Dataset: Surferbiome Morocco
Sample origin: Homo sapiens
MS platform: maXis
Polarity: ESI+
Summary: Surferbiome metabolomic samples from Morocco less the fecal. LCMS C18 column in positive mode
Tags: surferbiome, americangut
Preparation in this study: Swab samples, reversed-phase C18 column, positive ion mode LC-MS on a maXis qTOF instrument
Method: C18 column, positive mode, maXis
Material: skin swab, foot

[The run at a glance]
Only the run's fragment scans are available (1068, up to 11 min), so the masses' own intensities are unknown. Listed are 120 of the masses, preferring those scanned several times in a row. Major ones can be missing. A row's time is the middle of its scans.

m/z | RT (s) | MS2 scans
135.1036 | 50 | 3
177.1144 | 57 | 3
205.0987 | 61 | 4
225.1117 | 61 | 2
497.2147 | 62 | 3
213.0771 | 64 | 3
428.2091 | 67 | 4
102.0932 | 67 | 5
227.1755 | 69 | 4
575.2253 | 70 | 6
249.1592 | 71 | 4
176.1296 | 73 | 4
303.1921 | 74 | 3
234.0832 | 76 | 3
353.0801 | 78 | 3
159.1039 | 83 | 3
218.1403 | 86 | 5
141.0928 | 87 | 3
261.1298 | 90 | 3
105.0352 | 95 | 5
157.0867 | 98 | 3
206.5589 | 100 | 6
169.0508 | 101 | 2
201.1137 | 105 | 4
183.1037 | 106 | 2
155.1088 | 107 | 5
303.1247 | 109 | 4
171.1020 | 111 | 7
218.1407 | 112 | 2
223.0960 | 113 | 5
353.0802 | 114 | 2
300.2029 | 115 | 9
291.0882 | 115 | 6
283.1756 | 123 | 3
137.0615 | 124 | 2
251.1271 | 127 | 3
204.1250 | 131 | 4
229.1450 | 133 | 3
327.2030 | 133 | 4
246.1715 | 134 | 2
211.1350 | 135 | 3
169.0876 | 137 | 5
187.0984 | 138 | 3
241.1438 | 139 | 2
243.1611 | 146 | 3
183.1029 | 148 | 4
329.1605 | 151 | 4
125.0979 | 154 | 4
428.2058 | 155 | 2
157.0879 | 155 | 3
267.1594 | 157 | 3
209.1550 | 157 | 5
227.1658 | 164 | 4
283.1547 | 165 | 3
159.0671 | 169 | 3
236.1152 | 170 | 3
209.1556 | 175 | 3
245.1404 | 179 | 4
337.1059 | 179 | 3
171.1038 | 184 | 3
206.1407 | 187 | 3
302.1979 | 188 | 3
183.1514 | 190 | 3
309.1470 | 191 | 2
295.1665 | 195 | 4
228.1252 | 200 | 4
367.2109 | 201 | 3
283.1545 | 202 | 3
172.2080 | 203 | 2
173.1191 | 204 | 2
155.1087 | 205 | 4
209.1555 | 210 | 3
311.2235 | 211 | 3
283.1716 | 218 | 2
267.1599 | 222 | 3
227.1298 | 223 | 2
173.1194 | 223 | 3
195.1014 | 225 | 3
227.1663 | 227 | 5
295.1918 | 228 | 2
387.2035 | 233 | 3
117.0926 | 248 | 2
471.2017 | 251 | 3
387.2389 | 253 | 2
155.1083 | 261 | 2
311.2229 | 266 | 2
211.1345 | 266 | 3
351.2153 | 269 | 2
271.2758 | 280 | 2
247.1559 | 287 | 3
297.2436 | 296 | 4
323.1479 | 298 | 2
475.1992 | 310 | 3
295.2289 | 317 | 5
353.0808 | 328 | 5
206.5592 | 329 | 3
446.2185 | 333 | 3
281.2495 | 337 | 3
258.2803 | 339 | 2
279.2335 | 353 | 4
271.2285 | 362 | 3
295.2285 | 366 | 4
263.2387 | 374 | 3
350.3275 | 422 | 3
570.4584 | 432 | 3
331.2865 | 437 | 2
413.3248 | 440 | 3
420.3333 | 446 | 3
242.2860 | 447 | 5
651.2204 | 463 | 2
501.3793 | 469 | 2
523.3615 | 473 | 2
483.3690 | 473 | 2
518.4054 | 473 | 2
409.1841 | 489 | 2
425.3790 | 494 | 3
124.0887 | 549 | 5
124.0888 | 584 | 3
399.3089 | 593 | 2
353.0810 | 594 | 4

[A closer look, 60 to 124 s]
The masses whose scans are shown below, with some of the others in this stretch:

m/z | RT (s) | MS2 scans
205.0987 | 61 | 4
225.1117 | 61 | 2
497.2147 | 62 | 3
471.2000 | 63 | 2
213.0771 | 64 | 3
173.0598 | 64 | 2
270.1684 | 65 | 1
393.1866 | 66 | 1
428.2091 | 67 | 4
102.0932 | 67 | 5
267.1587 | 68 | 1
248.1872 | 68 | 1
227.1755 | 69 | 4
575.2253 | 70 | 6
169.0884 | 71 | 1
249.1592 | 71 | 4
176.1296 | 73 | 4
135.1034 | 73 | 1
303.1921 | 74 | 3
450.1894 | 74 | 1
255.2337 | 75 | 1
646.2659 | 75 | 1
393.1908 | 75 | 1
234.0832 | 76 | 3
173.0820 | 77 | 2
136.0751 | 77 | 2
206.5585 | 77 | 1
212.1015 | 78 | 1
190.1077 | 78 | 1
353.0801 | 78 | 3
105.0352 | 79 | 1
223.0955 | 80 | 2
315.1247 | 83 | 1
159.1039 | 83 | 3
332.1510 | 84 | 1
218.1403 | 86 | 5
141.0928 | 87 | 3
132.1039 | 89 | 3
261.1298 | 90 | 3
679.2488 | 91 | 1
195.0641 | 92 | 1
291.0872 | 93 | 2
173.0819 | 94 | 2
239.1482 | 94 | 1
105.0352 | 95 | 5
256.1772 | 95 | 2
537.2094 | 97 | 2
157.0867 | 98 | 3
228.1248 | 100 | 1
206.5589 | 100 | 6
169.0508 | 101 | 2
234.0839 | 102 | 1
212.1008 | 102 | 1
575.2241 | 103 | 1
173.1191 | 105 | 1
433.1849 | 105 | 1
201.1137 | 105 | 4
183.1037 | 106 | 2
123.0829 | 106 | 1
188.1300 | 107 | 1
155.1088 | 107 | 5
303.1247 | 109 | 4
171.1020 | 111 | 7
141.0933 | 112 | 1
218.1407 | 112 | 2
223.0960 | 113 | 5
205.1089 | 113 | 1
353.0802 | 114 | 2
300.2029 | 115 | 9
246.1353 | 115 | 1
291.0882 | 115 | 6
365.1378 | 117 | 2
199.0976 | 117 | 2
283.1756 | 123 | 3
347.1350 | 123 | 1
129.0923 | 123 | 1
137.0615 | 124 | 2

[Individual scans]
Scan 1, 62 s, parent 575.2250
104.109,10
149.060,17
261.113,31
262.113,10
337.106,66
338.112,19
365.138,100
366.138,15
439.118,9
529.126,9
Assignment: Tentative composition C31H36NaO9+. This scan alone may not settle the call. Confidence 0.63.
Fragment ions:
m/z 337.106 C18H18NaO5+

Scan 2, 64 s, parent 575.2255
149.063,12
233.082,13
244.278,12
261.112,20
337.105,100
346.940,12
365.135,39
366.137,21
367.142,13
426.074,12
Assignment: Tentative composition C31H36NaO9+. This scan alone may not settle the call.

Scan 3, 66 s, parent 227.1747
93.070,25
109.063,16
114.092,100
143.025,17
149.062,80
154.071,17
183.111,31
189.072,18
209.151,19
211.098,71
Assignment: Tentative composition C12H23N2O2+. This scan alone may not settle the call. Much of the strong signal is not assigned to this ion.

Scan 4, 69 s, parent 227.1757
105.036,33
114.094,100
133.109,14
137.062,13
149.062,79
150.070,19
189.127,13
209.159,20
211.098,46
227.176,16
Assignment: Composition C12H23N2O2+; not identified further. This scan alone may not settle the call. Much of the strong signal is not assigned to this ion.

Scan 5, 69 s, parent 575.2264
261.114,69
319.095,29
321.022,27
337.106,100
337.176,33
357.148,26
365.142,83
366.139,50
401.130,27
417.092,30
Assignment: Tentative composition C31H36NaO9+. This scan alone may not settle the call. Confidence 0.65.
Fragment ions:
m/z 319.095 C18H16NaO4+
m/z 321.022 C12H10NaO9+
m/z 337.106 C18H18NaO5+
m/z 401.130 C21H21O8+

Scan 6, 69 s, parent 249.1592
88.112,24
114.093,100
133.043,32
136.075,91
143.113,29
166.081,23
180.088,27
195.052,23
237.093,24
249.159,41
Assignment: Tentative composition C12H22N2NaO2+. Another ion of the same compound would help confirm this. Confidence 0.88.
Fragment ions:
m/z 88.112 C5H14N+
m/z 114.093 C6H12NO+
m/z 136.075 C6H11NNaO+
m/z 249.159 C12H22N2NaO2+ precursor

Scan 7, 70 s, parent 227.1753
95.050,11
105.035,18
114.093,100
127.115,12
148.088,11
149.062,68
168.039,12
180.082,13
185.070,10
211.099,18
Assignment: Tentative composition C12H23N2O2+. This scan alone may not settle the call. Confidence 0.88.
Fragment ions:
m/z 95.050 C6H7O+
m/z 105.035 C7H5O+
m/z 114.093 C6H12NO+

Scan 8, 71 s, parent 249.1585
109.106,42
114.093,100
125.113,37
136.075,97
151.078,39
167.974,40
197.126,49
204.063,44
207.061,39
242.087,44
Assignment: Tentative composition C12H22N2NaO2+. Another ion of the same compound would help confirm this. Much of the strong signal is not assigned to this ion.

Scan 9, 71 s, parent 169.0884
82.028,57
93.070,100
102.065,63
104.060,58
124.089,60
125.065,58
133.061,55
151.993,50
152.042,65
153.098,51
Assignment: Tentative composition C9H13O3+. This scan alone may not settle the call. Much of the strong signal is not assigned to this ion.

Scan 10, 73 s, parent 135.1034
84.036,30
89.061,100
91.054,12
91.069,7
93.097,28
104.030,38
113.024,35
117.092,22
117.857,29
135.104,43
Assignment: Tentative composition C6H15O3+.

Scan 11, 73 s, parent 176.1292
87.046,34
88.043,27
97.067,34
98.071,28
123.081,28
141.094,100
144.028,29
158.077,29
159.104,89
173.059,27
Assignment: Composition C8H18NO3+; not identified further. Much of the strong signal is not assigned to this ion.

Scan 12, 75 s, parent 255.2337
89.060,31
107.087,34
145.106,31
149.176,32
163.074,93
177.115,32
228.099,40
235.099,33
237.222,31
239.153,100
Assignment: Tentative composition C16H31O2+. Much of the strong signal is not assigned to this ion.

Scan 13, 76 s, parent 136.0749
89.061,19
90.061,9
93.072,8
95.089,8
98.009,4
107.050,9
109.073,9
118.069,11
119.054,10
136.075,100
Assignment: Fragments with one fitting formula: 89.061 C4H9O2+. Commonly read as 89.061 (polyethylene glycol unit), though other structures fit.

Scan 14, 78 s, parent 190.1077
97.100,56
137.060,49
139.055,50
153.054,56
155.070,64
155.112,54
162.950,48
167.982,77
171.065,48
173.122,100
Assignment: Tentative composition C8H16NO4+. This scan alone may not settle the call. Much of the strong signal is not assigned to this ion.

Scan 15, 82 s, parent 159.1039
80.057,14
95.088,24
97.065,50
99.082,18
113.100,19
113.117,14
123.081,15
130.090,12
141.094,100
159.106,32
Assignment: Tentative composition C8H15O3+.

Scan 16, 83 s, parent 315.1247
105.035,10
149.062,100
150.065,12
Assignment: [M+H]+ of C18H18O5; probably Diethylene glycol dibenzoate, O=C(OCCOCCOC(=O)c1ccccc1)c1ccccc1 or a near isomer. Confidence 0.89.
Structure candidates for C18H18O5 [M+H]+, most likely first:
42% Diethylene glycol dibenzoate, O=C(OCCOCCOC(=O)c1ccccc1)c1ccccc1
58% none of these
Fragment ions:
m/z 105.035 C7H5O+
m/z 149.062 C9H9O2+

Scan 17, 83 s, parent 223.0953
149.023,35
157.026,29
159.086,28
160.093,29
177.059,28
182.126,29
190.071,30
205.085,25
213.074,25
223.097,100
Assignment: Tentative composition C12H15O4+. This scan alone may not settle the call. Much of the strong signal is not assigned to this ion.

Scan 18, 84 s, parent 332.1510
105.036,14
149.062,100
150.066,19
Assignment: [M+NH4]+ of C18H18O5; probably Diethylene glycol dibenzoate, O=C(OCCOCCOC(=O)c1ccccc1)c1ccccc1 or a near isomer. Confidence 0.86. Class: Benzene and substituted derivatives.
Structure candidates for C18H18O5 [M+NH4]+, most likely first:
47% Diethylene glycol dibenzoate, O=C(OCCOCCOC(=O)c1ccccc1)c1ccccc1
53% none of these
Fragment ions:
m/z 105.036 C7H5O+
m/z 149.062 C9H9O2+

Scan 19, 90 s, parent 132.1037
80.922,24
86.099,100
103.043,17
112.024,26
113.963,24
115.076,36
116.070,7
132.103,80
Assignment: Ion C6H14NO2+, likely [M+H]+ of C6H13NO2; structure open. Confidence 0.95.
Structure candidates for C6H13NO2 [M+H]+, most likely first:
11% Leucine, CC(C)CC(N)C(=O)O
4% Isoleucine, CCC(C)C(N)C(=O)O
3% (2-amino-3-methylbutan-2-yl) formate, CC(C)C(C)(N)OC=O
82% none of these
Fragment ions:
m/z 86.099 C5H12N+
m/z 115.076 C6H11O2+
m/z 116.070 C5H10NO2+
m/z 132.103 C6H14NO2+ precursor

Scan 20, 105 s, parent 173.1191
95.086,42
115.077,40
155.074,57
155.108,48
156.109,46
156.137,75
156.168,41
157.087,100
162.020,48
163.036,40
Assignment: Losses from the precursor: H2O to 155.108.

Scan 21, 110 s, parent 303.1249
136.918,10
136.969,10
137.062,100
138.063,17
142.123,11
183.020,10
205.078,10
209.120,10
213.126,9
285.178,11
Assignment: Composition C17H19O5+; not identified further. This scan alone may not settle the call. Confidence 0.92.
Fragment ions:
m/z 137.062 C8H9O2+

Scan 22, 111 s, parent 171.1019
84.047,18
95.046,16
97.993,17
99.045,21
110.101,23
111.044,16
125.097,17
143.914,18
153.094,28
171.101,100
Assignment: Tentative composition C9H15O3+. This scan alone may not settle the call.

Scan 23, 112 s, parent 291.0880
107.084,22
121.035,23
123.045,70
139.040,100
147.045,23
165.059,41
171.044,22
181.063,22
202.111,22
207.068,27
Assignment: Tentative composition C15H15O6+. Much of the strong signal is not assigned to this ion.

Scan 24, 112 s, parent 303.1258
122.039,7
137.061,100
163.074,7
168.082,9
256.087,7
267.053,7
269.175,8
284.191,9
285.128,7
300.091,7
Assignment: Tentative composition C17H19O5+. Confidence 0.57.
Fragment ions:
m/z 137.061 C8H9O2+

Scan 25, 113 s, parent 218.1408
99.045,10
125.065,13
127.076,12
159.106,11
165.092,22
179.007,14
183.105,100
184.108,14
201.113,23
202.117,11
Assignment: Composition C10H20NO4+; not identified further. Confidence 0.98.
Fragment ions:
m/z 99.045 C5H7O2+
m/z 127.076 C7H11O2+
m/z 165.092 C10H13O2+
m/z 183.105 C10H15O3+
m/z 201.113 C10H17O4+

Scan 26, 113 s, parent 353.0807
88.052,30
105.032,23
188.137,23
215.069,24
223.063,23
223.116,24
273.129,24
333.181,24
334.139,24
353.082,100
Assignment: Tentative composition C18H18KO5+. Another ion of the same compound would help confirm this. Much of the strong signal is not assigned to this ion.

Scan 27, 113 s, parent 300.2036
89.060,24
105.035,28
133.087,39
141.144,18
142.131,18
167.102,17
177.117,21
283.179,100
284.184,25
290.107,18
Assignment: Losses from the precursor: NH3 to 283.179. Fragments with one fitting formula: 89.060 C4H9O2+. Commonly read as 89.060 (polyethylene glycol unit), though other structures fit.

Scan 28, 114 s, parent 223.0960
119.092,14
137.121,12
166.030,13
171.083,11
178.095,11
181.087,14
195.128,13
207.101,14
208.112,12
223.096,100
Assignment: Tentative composition C10H16NaO4+. Another ion of the same compound would help confirm this.

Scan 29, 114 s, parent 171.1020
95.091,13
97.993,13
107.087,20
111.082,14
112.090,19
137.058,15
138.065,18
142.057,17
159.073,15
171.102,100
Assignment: Tentative composition C9H15O3+.

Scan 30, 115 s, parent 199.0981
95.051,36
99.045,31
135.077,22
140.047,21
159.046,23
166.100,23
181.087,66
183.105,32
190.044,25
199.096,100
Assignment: Composition C10H15O4+; not identified further.

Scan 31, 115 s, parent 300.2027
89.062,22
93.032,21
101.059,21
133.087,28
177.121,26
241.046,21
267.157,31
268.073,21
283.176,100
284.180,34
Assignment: Losses from the precursor: NH3 to 283.176.

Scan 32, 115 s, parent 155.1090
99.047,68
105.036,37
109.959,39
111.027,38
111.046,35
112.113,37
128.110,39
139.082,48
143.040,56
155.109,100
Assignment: Tentative composition C9H15O2+. This scan alone may not settle the call. Much of the strong signal is not assigned to this ion.

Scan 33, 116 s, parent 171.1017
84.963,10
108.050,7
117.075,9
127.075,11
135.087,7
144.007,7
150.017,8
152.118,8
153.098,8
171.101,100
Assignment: Tentative composition C9H15O3+. This scan alone may not settle the call.

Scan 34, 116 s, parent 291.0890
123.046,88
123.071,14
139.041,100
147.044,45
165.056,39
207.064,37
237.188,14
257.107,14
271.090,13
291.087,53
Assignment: [M+H]+ of C15H14O6; best candidate, uncertain: epicatechin, Oc1cc(O)c2c(c1)OC(c1ccc(O)c(O)c1)C(O)C2. Confidence 0.56. Class: Flavonoids.
Structure candidates for C15H14O6 [M+H]+, most likely first:
56% epicatechin, Oc1cc(O)c2c(c1)OC(c1ccc(O)c(O)c1)C(O)C2
3% 2-(2,3-dihydroxyphenyl)-3,4-dihydro-2H-chromene-3,5,7-triol, Oc1cc(O)c2c(c1)OC(c1cccc(O)c1O)C(O)C2
41% none of these
Fragment ions:
m/z 123.046 C7H7O2+
m/z 139.041 C7H7O3+
m/z 147.044 C9H7O2+
m/z 165.056 C9H9O3+
m/z 291.087 C15H15O6+ precursor

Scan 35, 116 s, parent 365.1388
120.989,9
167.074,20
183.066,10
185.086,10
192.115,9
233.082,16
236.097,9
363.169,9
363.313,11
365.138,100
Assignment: Composition C20H22NaO5+; not identified further. Another ion of the same compound would help confirm this.

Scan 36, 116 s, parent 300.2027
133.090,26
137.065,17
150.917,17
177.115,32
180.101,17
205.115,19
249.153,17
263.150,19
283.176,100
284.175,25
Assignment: Losses from the precursor: NH3 to 283.176.

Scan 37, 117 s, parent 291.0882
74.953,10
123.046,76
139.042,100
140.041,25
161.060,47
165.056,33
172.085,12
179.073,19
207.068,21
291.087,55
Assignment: [M+H]+ of C15H14O6; best candidate, uncertain: epicatechin, Oc1cc(O)c2c(c1)OC(c1ccc(O)c(O)c1)C(O)C2. Confidence 0.56. Class: Flavonoids.
Structure candidates for C15H14O6 [M+H]+, most likely first:
56% epicatechin, Oc1cc(O)c2c(c1)OC(c1ccc(O)c(O)c1)C(O)C2
5% O=C1C=CC(C2Oc3cc(O)cc(O)c3CC2O)CC1=O
4% 2-(2,3-dihydroxyphenyl)-3,4-dihydro-2H-chromene-3,5,7-triol, Oc1cc(O)c2c(c1)OC(c1cccc(O)c1O)C(O)C2
35% none of these
Fragment ions:
m/z 123.046 C7H7O2+
m/z 139.042 C7H7O3+
m/z 161.060 C10H9O2+
m/z 165.056 C9H9O3+
m/z 179.073 C10H11O3+
m/z 207.068 C11H11O4+
m/z 291.087 C15H15O6+ precursor

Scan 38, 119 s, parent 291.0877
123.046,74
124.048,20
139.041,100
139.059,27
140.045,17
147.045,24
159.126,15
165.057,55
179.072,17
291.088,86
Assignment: Composition C15H15O6+; not identified further. Confidence 0.99. Class: Flavonoids.
Structure candidates for C15H14O6 [M+H]+, most likely first:
24% epicatechin, Oc1cc(O)c2c(c1)OC(c1ccc(O)c(O)c1)C(O)C2
4% Robinetinidol, Oc1ccc2c(c1)OC(c1cc(O)c(O)c(O)c1)C(O)C2
3% 2-(2,3-dihydroxyphenyl)-3,4-dihydro-2H-chromene-3,5,7-triol, Oc1cc(O)c2c(c1)OC(c1cccc(O)c1O)C(O)C2
69% none of these
Fragment ions:
m/z 123.046 C7H7O2+
m/z 139.041 C7H7O3+
m/z 147.045 C9H7O2+
m/z 165.057 C9H9O3+
m/z 179.072 C10H11O3+
m/z 291.088 C15H15O6+ precursor

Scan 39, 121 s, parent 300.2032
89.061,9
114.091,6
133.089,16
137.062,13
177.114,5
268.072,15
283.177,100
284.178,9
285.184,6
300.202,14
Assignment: Losses from the precursor: NH3 to 283.177. Fragments with one fitting formula: 89.061 C4H9O2+.

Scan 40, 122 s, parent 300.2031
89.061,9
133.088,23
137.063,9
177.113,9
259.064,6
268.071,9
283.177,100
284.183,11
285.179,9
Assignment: Losses from the precursor: NH3 to 283.177. Fragments with one fitting formula: 89.061 C4H9O2+.

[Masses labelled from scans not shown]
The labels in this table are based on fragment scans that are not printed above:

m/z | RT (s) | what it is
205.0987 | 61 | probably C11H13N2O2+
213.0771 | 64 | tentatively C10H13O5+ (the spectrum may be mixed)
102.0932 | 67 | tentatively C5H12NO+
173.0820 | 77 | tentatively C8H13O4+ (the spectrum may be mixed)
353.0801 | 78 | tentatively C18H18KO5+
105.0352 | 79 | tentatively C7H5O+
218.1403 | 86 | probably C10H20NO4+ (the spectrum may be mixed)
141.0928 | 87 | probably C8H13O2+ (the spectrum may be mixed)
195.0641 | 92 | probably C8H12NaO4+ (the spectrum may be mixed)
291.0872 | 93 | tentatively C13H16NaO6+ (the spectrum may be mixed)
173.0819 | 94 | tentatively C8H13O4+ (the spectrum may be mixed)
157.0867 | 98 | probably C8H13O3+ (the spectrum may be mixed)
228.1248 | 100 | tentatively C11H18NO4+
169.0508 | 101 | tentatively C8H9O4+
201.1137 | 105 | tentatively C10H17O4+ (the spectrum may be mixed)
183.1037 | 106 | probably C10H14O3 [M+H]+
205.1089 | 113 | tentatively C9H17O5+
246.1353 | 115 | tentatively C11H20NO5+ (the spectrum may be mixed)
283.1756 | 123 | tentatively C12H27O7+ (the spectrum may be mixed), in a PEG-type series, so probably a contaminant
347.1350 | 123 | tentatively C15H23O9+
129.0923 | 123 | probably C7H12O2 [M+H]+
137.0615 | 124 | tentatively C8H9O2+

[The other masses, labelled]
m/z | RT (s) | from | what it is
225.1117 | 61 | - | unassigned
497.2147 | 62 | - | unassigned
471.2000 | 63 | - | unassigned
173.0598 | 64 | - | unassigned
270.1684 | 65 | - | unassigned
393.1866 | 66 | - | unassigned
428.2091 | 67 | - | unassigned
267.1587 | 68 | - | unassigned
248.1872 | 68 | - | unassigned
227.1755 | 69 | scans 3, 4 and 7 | tentatively C12H23N2O2+ (the spectrum may be mixed)
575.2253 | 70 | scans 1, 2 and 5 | tentatively C31H36NaO9+
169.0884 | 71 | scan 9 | tentatively C9H13O3+ (the spectrum may be mixed)
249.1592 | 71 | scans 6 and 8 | tentatively C12H22N2NaO2+
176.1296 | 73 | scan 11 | probably C8H18NO3+ (the spectrum may be mixed)
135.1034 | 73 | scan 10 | tentatively C6H15O3+
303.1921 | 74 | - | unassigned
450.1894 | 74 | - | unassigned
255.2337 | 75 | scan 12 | tentatively C16H31O2+ (the spectrum may be mixed)
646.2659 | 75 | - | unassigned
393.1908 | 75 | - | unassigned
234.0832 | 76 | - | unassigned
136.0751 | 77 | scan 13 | unassigned
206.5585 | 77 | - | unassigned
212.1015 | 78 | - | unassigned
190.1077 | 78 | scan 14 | tentatively C8H16NO4+ (the spectrum may be mixed)
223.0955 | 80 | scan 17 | tentatively C12H15O4+ (the spectrum may be mixed)
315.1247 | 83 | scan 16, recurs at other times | likely Diethylene glycol dibenzoate or an isomer, C18H18O5 [M+H]+, usually a lab contaminant (perhaps background, or a peak's tail)
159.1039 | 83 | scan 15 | tentatively C8H15O3+
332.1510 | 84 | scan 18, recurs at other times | likely Diethylene glycol dibenzoate or an isomer, C18H18O5 [M+NH4]+, usually a lab contaminant (perhaps background, or a peak's tail)
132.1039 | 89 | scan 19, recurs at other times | probably C6H13NO2 [M+H]+ (perhaps background, or a peak's tail)
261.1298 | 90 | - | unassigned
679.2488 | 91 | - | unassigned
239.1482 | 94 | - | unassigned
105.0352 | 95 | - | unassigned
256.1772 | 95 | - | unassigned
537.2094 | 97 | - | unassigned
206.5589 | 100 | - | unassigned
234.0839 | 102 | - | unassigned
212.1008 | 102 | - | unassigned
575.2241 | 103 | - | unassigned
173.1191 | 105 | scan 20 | unassigned
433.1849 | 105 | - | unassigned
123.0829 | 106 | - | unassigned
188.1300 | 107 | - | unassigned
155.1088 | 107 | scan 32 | tentatively C9H15O2+ (the spectrum may be mixed)
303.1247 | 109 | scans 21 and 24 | probably C17H19O5+
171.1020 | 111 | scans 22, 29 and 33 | tentatively C9H15O3+
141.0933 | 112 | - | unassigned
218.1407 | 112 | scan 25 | C10H20NO4+
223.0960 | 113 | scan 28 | tentatively C10H16NaO4+
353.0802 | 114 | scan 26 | tentatively C18H18KO5+ (the spectrum may be mixed)
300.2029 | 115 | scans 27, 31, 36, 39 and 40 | unassigned
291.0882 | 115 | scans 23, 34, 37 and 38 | tentatively epicatechin, C15H14O6 [M+H]+
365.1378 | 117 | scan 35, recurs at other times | probably C20H22NaO5+ (perhaps background, or a peak's tail)
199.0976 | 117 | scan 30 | probably C10H15O4+